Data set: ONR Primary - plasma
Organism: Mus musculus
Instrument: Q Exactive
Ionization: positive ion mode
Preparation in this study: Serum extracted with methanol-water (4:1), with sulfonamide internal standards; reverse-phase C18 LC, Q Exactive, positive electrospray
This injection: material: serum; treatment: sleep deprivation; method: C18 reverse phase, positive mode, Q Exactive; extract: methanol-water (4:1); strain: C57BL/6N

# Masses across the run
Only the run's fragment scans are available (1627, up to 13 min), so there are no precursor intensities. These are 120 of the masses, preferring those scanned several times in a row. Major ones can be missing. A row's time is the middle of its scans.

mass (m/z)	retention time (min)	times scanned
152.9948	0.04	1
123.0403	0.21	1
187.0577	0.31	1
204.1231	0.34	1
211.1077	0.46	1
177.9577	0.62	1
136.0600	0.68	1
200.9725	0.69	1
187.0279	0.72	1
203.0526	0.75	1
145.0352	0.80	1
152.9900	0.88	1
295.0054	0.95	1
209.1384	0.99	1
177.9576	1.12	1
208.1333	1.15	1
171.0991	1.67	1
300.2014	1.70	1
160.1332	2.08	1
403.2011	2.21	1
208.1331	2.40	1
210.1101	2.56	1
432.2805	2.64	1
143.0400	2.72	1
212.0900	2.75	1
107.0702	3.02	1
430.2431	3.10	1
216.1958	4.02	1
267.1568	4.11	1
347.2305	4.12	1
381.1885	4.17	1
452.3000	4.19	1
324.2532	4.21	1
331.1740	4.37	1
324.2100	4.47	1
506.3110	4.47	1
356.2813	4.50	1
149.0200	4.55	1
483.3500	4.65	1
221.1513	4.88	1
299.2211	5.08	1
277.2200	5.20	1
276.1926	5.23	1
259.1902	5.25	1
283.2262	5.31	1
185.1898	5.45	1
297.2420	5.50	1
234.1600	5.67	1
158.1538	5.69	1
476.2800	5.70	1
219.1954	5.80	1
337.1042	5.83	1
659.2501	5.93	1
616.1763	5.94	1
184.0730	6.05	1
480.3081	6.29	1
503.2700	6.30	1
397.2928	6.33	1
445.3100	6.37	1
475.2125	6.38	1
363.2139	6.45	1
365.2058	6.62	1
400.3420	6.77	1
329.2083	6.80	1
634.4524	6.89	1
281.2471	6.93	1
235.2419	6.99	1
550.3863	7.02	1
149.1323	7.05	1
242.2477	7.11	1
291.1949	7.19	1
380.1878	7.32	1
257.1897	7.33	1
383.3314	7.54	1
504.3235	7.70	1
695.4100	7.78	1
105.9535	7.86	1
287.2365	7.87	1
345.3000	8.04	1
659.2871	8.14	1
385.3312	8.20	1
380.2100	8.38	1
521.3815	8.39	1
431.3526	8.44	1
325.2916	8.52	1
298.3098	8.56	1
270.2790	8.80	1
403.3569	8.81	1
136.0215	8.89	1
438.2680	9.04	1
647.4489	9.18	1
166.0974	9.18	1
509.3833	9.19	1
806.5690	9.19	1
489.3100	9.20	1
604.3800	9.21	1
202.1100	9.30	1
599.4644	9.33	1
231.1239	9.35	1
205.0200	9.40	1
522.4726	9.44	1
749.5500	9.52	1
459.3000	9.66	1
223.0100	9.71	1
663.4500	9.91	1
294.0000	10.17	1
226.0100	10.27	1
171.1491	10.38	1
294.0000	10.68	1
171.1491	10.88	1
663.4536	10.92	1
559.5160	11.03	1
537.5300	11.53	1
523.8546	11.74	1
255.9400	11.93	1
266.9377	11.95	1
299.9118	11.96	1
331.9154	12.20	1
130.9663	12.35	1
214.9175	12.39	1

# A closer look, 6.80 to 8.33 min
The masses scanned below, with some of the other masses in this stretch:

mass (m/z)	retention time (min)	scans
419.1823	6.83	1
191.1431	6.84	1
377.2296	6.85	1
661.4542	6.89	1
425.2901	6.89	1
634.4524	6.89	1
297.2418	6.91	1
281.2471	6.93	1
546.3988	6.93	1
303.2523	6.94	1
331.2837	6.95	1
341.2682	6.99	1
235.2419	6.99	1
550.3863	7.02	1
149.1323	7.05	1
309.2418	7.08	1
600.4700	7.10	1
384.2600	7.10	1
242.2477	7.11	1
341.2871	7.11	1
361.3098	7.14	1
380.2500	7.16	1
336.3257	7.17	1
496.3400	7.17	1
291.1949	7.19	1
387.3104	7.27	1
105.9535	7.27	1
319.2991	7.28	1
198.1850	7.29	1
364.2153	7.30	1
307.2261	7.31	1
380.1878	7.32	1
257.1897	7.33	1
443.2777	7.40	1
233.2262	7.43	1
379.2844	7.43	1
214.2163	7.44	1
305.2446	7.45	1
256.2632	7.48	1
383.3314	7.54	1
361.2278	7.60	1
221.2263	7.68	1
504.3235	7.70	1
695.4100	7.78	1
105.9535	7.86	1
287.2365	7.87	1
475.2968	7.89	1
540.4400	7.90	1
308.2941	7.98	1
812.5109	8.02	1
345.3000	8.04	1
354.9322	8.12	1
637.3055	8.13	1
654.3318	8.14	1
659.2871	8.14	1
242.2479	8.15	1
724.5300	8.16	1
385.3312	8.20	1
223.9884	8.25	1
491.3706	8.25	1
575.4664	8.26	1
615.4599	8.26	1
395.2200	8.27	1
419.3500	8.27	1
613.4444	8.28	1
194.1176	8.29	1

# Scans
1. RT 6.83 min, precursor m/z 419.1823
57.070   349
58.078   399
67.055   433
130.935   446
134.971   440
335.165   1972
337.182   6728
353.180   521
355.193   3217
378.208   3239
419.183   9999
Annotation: By mass alone: 67.055 C5H7+, 57.070 C4H9+.

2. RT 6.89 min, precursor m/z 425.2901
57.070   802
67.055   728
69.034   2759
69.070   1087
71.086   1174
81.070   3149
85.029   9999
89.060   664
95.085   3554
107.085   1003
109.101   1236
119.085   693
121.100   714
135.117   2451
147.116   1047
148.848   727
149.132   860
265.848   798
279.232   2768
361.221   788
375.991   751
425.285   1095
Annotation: Best ion formula, uncertain: C24H41O6+.
Peak formulas, by exact mass: 57.070 C4H9+; 67.055 C5H7+; 69.034 C4H5O+; 69.070 C5H9+; 71.086 C5H11+; 81.070 C6H9+; 85.029 C4H5O2+; 95.085 C7H11+; 107.085 C8H11+; 109.101 C8H13+; 119.085 C9H11+; 121.100 C9H13+; 135.117 C10H15+; 147.116 C11H15+; 149.132 C11H17+; 279.232 C18H31O2+; 425.285 C24H41O6+ (precursor)

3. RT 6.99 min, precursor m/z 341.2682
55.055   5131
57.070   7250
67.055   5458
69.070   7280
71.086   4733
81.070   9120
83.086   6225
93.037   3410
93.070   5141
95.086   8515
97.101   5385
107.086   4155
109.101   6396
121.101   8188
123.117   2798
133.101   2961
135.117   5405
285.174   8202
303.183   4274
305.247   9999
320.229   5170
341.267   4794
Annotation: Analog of MG 16:1; mass difference +12.0000, +C. Ion C20H37O4+, neutral C20H36O4. The formula is firmer than the structure.
Peak formulas, by exact mass: 55.055 C4H7+; 57.070 C4H9+; 67.055 C5H7+; 69.070 C5H9+; 71.086 C5H11+; 81.070 C6H9+; 83.086 C6H11+; 93.070 C7H9+; 95.086 C7H11+; 97.101 C7H13+; 107.086 C8H11+; 109.101 C8H13+; 121.101 C9H13+; 123.117 C9H15+; 133.101 C10H13+; 135.117 C10H15+; 341.267 C20H37O4+ (precursor)

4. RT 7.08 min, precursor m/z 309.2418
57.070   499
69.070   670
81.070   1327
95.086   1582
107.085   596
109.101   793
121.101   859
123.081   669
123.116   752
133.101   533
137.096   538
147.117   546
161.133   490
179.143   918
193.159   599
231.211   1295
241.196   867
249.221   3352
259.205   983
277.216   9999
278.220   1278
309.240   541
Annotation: Level 3: related to the [M+H]+ ion of Methyl jasmonate, CCC=CCC1C(=O)CCC1CC(=O)OC, with +C6H12 (+84.0939 Da). Formula C19H32O3, [M+H]+. Treat the relationship as a lead only.
Peak formulas, by exact mass: 57.070 C4H9+; 69.070 C5H9+; 81.070 C6H9+; 95.086 C7H11+; 107.085 C8H11+; 109.101 C8H13+; 121.101 C9H13+; 123.081 C8H11O+; 123.116 C9H15+; 133.101 C10H13+; 147.117 C11H15+; 161.133 C12H17+; 179.143 C12H19O+; 193.159 C13H21O+; 231.211 C17H27+; 249.221 C17H29O+; 259.205 C18H27O+; 277.216 C18H29O2+; 309.240 C19H33O3+ (precursor)

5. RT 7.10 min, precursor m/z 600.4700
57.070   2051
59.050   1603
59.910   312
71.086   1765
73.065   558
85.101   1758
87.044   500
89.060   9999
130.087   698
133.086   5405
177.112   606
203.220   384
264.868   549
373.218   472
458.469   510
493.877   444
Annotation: The ion is C30H66NO10+. Class: Organooxygen compounds.
Peak formulas, by exact mass: 57.070 C4H9+; 59.050 C3H7O+; 71.086 C5H11+; 73.065 C4H9O+; 85.101 C6H13+; 87.044 C4H7O2+; 89.060 C4H9O2+; 133.086 C6H13O3+; 177.112 C8H17O4+

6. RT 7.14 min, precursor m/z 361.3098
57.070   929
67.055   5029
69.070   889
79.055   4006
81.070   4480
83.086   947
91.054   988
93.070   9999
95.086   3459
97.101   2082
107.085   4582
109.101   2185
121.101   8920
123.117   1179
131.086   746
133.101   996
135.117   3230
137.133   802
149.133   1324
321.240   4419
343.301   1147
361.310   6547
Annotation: The ion is C24H41O2+. Class: Fatty Acyls.
Peak formulas, by exact mass: 57.070 C4H9+; 67.055 C5H7+; 69.070 C5H9+; 79.055 C6H7+; 81.070 C6H9+; 83.086 C6H11+; 91.054 C7H7+; 93.070 C7H9+; 95.086 C7H11+; 97.101 C7H13+; 107.085 C8H11+; 109.101 C8H13+; 121.101 C9H13+; 123.117 C9H15+; 131.086 C10H11+; 133.101 C10H13+; 135.117 C10H15+; 137.133 C10H17+; 361.310 C24H41O2+ (precursor)

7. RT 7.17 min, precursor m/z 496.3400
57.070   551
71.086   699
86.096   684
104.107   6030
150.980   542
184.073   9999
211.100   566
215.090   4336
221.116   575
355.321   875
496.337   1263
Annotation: The ion is C24H51NO7P+. Class: Glycerophospholipids.
Peak formulas, by exact mass: 57.070 C4H9+; 71.086 C5H11+; 86.096 C5H12N+; 104.107 C5H14NO+; 184.073 C5H15NO4P+; 355.321 C22H43O3+; 496.337 C24H51NO7P+ (precursor)

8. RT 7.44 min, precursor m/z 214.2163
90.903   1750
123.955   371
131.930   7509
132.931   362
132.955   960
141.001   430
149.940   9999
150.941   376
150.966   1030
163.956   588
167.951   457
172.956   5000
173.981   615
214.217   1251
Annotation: Reads as inorganic or metal-containing ion.

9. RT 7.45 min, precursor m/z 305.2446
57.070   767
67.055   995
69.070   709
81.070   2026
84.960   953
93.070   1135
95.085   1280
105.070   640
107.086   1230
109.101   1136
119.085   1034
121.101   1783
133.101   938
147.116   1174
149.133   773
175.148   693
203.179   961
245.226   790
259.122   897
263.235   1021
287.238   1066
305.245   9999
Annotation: The ion is C18H34NaO2+. This ion alone may not settle the call.
Peak formulas, by exact mass: 57.070 C4H9+; 67.055 C5H7+; 69.070 C5H9+; 81.070 C6H9+; 93.070 C7H9+; 95.085 C7H11+; 105.070 C8H9+; 107.086 C8H11+; 109.101 C8H13+; 119.085 C9H11+; 121.101 C9H13+; 133.101 C10H13+; 147.116 C11H15+; 149.133 C11H17+; 203.179 C15H23+; 245.226 C18H29+; 263.235 C16H32NaO+; 305.245 C18H34NaO2+ (precursor)

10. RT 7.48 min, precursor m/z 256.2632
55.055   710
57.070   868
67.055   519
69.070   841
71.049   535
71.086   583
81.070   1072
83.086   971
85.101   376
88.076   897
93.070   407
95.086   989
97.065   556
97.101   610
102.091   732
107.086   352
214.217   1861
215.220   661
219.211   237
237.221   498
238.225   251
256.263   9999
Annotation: The ion is C16H34NO+.
Peak formulas, by exact mass: 55.055 C4H7+; 57.070 C4H9+; 67.055 C5H7+; 69.070 C5H9+; 71.049 C4H7O+; 71.086 C5H11+; 81.070 C6H9+; 83.086 C6H11+; 85.101 C6H13+; 88.076 C4H10NO+; 93.070 C7H9+; 95.086 C7H11+; 97.065 C6H9O+; 97.101 C7H13+; 102.091 C5H12NO+; 107.086 C8H11+; 214.217 C13H28NO+; 256.263 C16H34NO+ (precursor)

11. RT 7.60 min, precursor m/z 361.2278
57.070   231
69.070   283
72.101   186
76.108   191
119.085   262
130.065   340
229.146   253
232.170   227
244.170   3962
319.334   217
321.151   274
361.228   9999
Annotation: Likely formula C24H28N2O ([M+H]+, ion C24H29N2O+).
Peak formulas, by exact mass: 57.070 C4H9+; 69.070 C5H9+; 119.085 C9H11+; 130.065 C9H8N+; 232.170 C15H22NO+; 244.170 C16H22NO+; 361.228 C24H29N2O+ (precursor)
Possible structures for C24H28N2O [M+H]+ (probability): 5,7-ditert-butyl-2-(1H-indol-3-ylmethyl)-1,3-benzoxazole, CC(C)(C)c1cc(C(C)(C)C)c2oc(Cc3c[nH]c4ccccc34)nc2c1 43%; CC(C)(C)c1ccc2c(c1)C1OCCCC1C(c1cccc3[nH]ccc13)N2 5%; Cn1cc(C23CC(CC(C)(C)C)(C2)C3)cc1C(=O)n1ccc2ccccc21 3%; not listed 49%

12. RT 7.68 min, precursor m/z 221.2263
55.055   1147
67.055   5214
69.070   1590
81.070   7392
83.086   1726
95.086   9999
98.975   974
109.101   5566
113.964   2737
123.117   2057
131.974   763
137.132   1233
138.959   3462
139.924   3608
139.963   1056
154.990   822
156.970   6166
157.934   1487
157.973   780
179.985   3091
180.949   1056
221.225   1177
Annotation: The ion is C16H29+.
Peak formulas, by exact mass: 55.055 C4H7+; 67.055 C5H7+; 69.070 C5H9+; 81.070 C6H9+; 83.086 C6H11+; 95.086 C7H11+; 109.101 C8H13+; 123.117 C9H15+; 137.132 C10H17+; 221.225 C16H29+ (precursor)

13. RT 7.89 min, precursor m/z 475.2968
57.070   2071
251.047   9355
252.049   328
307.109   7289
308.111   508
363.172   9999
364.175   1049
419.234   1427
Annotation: Likely formula C28H43O4P ([M+H]+, ion C28H44O4P+). Class: Organic phosphoric acids and derivatives.
Peak formulas, by exact mass: 57.070 C4H9+; 251.047 C12H12O4P+; 307.109 C16H20O4P+; 363.172 C20H28O4P+; 419.234 C24H36O4P+

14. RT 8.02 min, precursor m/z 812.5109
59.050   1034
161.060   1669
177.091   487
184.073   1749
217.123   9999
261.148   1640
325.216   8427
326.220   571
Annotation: [M+NH4]+ of C50H66O8, probably CC(C)(C)c1cc(C(C)(CC(=O)OCCOC(=O)CC(C)(c2ccc(O)c(C(C)(C)C)c2)c2ccc(O)c(C(C)(C)C)c2)c2ccc(O)c(C(C)(C)C)c2)ccc1O. Class: Benzene and substituted derivatives.
Peak formulas, by exact mass: 59.050 C3H7O+; 161.060 C10H9O2+; 177.091 C11H13O2+; 217.123 C14H17O2+; 261.148 C16H21O3+; 325.216 C22H29O2+
Possible structures for C50H66O8 [M+NH4]+ (probability): CC(C)(C)c1cc(C(C)(CC(=O)OCCOC(=O)CC(C)(c2ccc(O)c(C(C)(C)C)c2)c2ccc(O)c(C(C)(C)C)c2)c2ccc(O)c(C(C)(C)C)c2)ccc1O 71%; not listed 29%

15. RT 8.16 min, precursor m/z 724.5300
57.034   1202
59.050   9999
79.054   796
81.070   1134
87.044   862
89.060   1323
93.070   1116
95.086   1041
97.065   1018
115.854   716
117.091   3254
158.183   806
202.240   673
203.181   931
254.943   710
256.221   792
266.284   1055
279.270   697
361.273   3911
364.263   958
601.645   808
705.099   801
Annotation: By mass alone: 117.091 C6H13O2+, 97.065 C6H9O+, 95.086 C7H11+, 93.070 C7H9+, 89.060 C4H9O2+, 87.044 C4H7O2+, 81.070 C6H9+, 79.054 C6H7+, 59.050 C3H7O+, 57.034 C3H5O+.

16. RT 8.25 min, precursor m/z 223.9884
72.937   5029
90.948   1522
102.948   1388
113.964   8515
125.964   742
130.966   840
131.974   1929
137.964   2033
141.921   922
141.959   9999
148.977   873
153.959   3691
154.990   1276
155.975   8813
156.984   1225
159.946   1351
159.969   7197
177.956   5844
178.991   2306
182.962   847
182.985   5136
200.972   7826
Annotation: Reads as inorganic or metal-containing ion.

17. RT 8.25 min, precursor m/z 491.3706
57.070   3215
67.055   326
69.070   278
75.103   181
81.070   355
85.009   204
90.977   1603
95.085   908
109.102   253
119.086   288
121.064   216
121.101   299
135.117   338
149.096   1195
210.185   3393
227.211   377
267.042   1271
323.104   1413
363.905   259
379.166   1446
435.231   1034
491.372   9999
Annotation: Best ion formula, uncertain: C30H51O5+. Possibly formed in the source.

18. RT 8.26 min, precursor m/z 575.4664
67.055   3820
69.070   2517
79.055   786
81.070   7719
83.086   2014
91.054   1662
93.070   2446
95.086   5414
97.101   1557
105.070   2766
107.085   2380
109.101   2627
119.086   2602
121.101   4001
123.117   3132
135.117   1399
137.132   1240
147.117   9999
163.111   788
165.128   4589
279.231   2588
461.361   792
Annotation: Best ion formula, uncertain: C36H63O5+.
Peak formulas, by exact mass: 67.055 C5H7+; 69.070 C5H9+; 79.055 C6H7+; 81.070 C6H9+; 83.086 C6H11+; 91.054 C7H7+; 93.070 C7H9+; 95.086 C7H11+; 97.101 C7H13+; 105.070 C8H9+; 107.085 C8H11+; 109.101 C8H13+; 119.086 C9H11+; 121.101 C9H13+; 123.117 C9H15+; 135.117 C10H15+; 137.132 C10H17+; 147.117 C11H15+; 163.111 C11H15O+; 165.128 C11H17O+; 279.231 C18H31O2+; 461.361 C29H49O4+

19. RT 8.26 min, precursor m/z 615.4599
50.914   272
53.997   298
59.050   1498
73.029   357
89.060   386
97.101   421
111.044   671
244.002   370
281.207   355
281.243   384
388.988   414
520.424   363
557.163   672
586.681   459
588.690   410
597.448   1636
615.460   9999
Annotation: Best ion formula, uncertain: C38H63O6+. This scan alone may not settle the call.

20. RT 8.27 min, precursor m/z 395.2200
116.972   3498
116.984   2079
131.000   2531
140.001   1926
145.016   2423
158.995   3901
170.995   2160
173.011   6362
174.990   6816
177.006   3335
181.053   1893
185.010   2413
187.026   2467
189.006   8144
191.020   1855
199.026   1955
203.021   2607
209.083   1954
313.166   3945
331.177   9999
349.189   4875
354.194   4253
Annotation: No annotation.

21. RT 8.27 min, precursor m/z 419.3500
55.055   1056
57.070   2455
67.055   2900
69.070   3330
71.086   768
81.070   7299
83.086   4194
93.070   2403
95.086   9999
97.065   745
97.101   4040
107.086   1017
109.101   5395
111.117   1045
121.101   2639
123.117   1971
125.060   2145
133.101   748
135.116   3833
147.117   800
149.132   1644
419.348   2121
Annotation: The ion is C27H47O3+.
Peak formulas, by exact mass: 55.055 C4H7+; 57.070 C4H9+; 67.055 C5H7+; 69.070 C5H9+; 71.086 C5H11+; 81.070 C6H9+; 83.086 C6H11+; 93.070 C7H9+; 95.086 C7H11+; 97.065 C6H9O+; 97.101 C7H13+; 107.086 C8H11+; 109.101 C8H13+; 111.117 C8H15+; 121.101 C9H13+; 123.117 C9H15+; 125.060 C7H9O2+; 133.101 C10H13+; 135.116 C10H15+; 147.117 C11H15+; 149.132 C11H17+; 419.348 C27H47O3+ (precursor)

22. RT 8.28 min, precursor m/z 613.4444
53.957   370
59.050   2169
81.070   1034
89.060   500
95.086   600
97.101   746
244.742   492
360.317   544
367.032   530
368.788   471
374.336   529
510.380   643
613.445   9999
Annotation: Best ion formula, uncertain: C36H62NaO6+. This scan alone may not settle the call.
Peak formulas, by exact mass: 59.050 C3H7O+; 81.070 C6H9+; 95.086 C7H11+; 97.101 C7H13+; 613.445 C36H62NaO6+ (precursor)

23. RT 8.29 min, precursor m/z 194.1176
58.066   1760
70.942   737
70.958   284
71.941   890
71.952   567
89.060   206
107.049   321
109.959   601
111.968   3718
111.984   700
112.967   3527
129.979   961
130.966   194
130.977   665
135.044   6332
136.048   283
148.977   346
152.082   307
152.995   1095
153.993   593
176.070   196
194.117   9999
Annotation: [M]+ of C11H16NO2; best candidate, uncertain: (4-carboxyphenyl)methyl-trimethylazanium, C[N+](C)(C)Cc1ccc(C(=O)O)cc1.

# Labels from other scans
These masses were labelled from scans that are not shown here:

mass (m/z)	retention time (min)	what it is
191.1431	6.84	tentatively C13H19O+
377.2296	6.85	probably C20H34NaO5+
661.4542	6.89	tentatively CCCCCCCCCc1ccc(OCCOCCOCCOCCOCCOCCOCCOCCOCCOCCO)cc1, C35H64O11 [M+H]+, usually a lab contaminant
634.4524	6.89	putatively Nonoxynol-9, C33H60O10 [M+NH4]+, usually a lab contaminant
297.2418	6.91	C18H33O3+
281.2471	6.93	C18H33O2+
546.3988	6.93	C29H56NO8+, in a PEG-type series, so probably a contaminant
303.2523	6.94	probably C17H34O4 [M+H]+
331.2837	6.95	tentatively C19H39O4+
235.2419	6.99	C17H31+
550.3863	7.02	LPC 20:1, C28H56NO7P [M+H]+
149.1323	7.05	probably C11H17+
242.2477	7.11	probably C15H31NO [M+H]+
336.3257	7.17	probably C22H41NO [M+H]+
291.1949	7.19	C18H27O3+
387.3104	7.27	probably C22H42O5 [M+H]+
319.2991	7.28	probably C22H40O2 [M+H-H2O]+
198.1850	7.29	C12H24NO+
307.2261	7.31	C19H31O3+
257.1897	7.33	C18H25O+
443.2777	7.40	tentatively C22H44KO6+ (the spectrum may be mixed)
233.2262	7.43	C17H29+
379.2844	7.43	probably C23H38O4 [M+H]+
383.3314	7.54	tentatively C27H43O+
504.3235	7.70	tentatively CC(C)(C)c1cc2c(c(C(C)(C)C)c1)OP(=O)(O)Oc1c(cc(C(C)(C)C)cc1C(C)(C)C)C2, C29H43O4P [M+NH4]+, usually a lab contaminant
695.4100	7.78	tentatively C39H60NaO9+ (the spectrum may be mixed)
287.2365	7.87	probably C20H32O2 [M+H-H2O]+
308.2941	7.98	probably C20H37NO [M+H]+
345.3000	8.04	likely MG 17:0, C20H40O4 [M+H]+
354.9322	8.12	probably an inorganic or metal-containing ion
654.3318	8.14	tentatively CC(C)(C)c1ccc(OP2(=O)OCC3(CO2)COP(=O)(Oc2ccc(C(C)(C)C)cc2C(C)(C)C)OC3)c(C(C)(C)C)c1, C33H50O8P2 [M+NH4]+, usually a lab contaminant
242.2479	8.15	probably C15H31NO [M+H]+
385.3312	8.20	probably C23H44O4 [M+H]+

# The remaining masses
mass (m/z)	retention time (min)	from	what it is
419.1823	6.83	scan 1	unassigned
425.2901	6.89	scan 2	tentatively C24H41O6+
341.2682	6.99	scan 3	C20H37O4+
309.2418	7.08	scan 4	probably C19H32O3 [M+H]+
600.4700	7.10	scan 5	C30H66NO10+
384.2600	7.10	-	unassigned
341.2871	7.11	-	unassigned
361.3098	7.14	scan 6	C24H41O2+
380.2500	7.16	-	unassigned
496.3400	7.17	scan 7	C24H51NO7P+
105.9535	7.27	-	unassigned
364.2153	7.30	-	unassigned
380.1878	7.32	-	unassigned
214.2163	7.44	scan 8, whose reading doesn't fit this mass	unassigned
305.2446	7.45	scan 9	probably C18H34NaO2+
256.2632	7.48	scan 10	C16H34NO+
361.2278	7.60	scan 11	probably C24H28N2O [M+H]+
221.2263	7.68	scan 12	C16H29+
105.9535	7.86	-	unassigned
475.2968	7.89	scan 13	probably C28H43O4P [M+H]+
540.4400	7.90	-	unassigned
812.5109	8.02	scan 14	likely CC(C)(C)c1cc(C(C)(CC(=O)OCCOC(=O)CC(C)(c2ccc(O)c(C(C)(C)C)c2)c2ccc(O)c(C(C)(C)C)c2)c2ccc(O)c(C(C)(C)C)c2)ccc1O, C50H66O8 [M+NH4]+, usually a lab contaminant
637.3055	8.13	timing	probably [M+H]+ of the molecule that gives 654.3318 (C33H50O8P2), usually a lab contaminant
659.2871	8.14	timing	probably [M+Na]+ of the molecule that gives 654.3318 (C33H50O8P2), usually a lab contaminant
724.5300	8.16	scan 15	unassigned
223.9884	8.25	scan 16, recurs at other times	probably an inorganic or metal-containing ion (perhaps background, or a peak's tail)
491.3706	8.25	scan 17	tentatively C30H51O5+
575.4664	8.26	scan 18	tentatively C36H63O5+
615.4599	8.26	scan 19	tentatively C38H63O6+
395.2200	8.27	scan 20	unassigned
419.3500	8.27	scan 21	C27H47O3+
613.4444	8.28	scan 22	tentatively C36H62NaO6+
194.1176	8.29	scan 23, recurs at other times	tentatively (4-carboxyphenyl)methyl-trimethylazanium, C11H16NO2 [M]+, usually a lab contaminant (perhaps background, or a peak's tail)

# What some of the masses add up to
- At 8.14 min, 3 masses probably come from one molecule, tentatively CC(C)(C)c1ccc(OP2(=O)OCC3(CO2)COP(=O)(Oc2ccc(C(C)(C)C)cc2C(C)(C)C)OC3)c(C(C)(C)C)c1 (C33H50O8P2), usually a lab contaminant: 654.3318 [M+NH4]+, 637.3055 [M+H]+ and 659.2871 [M+Na]+.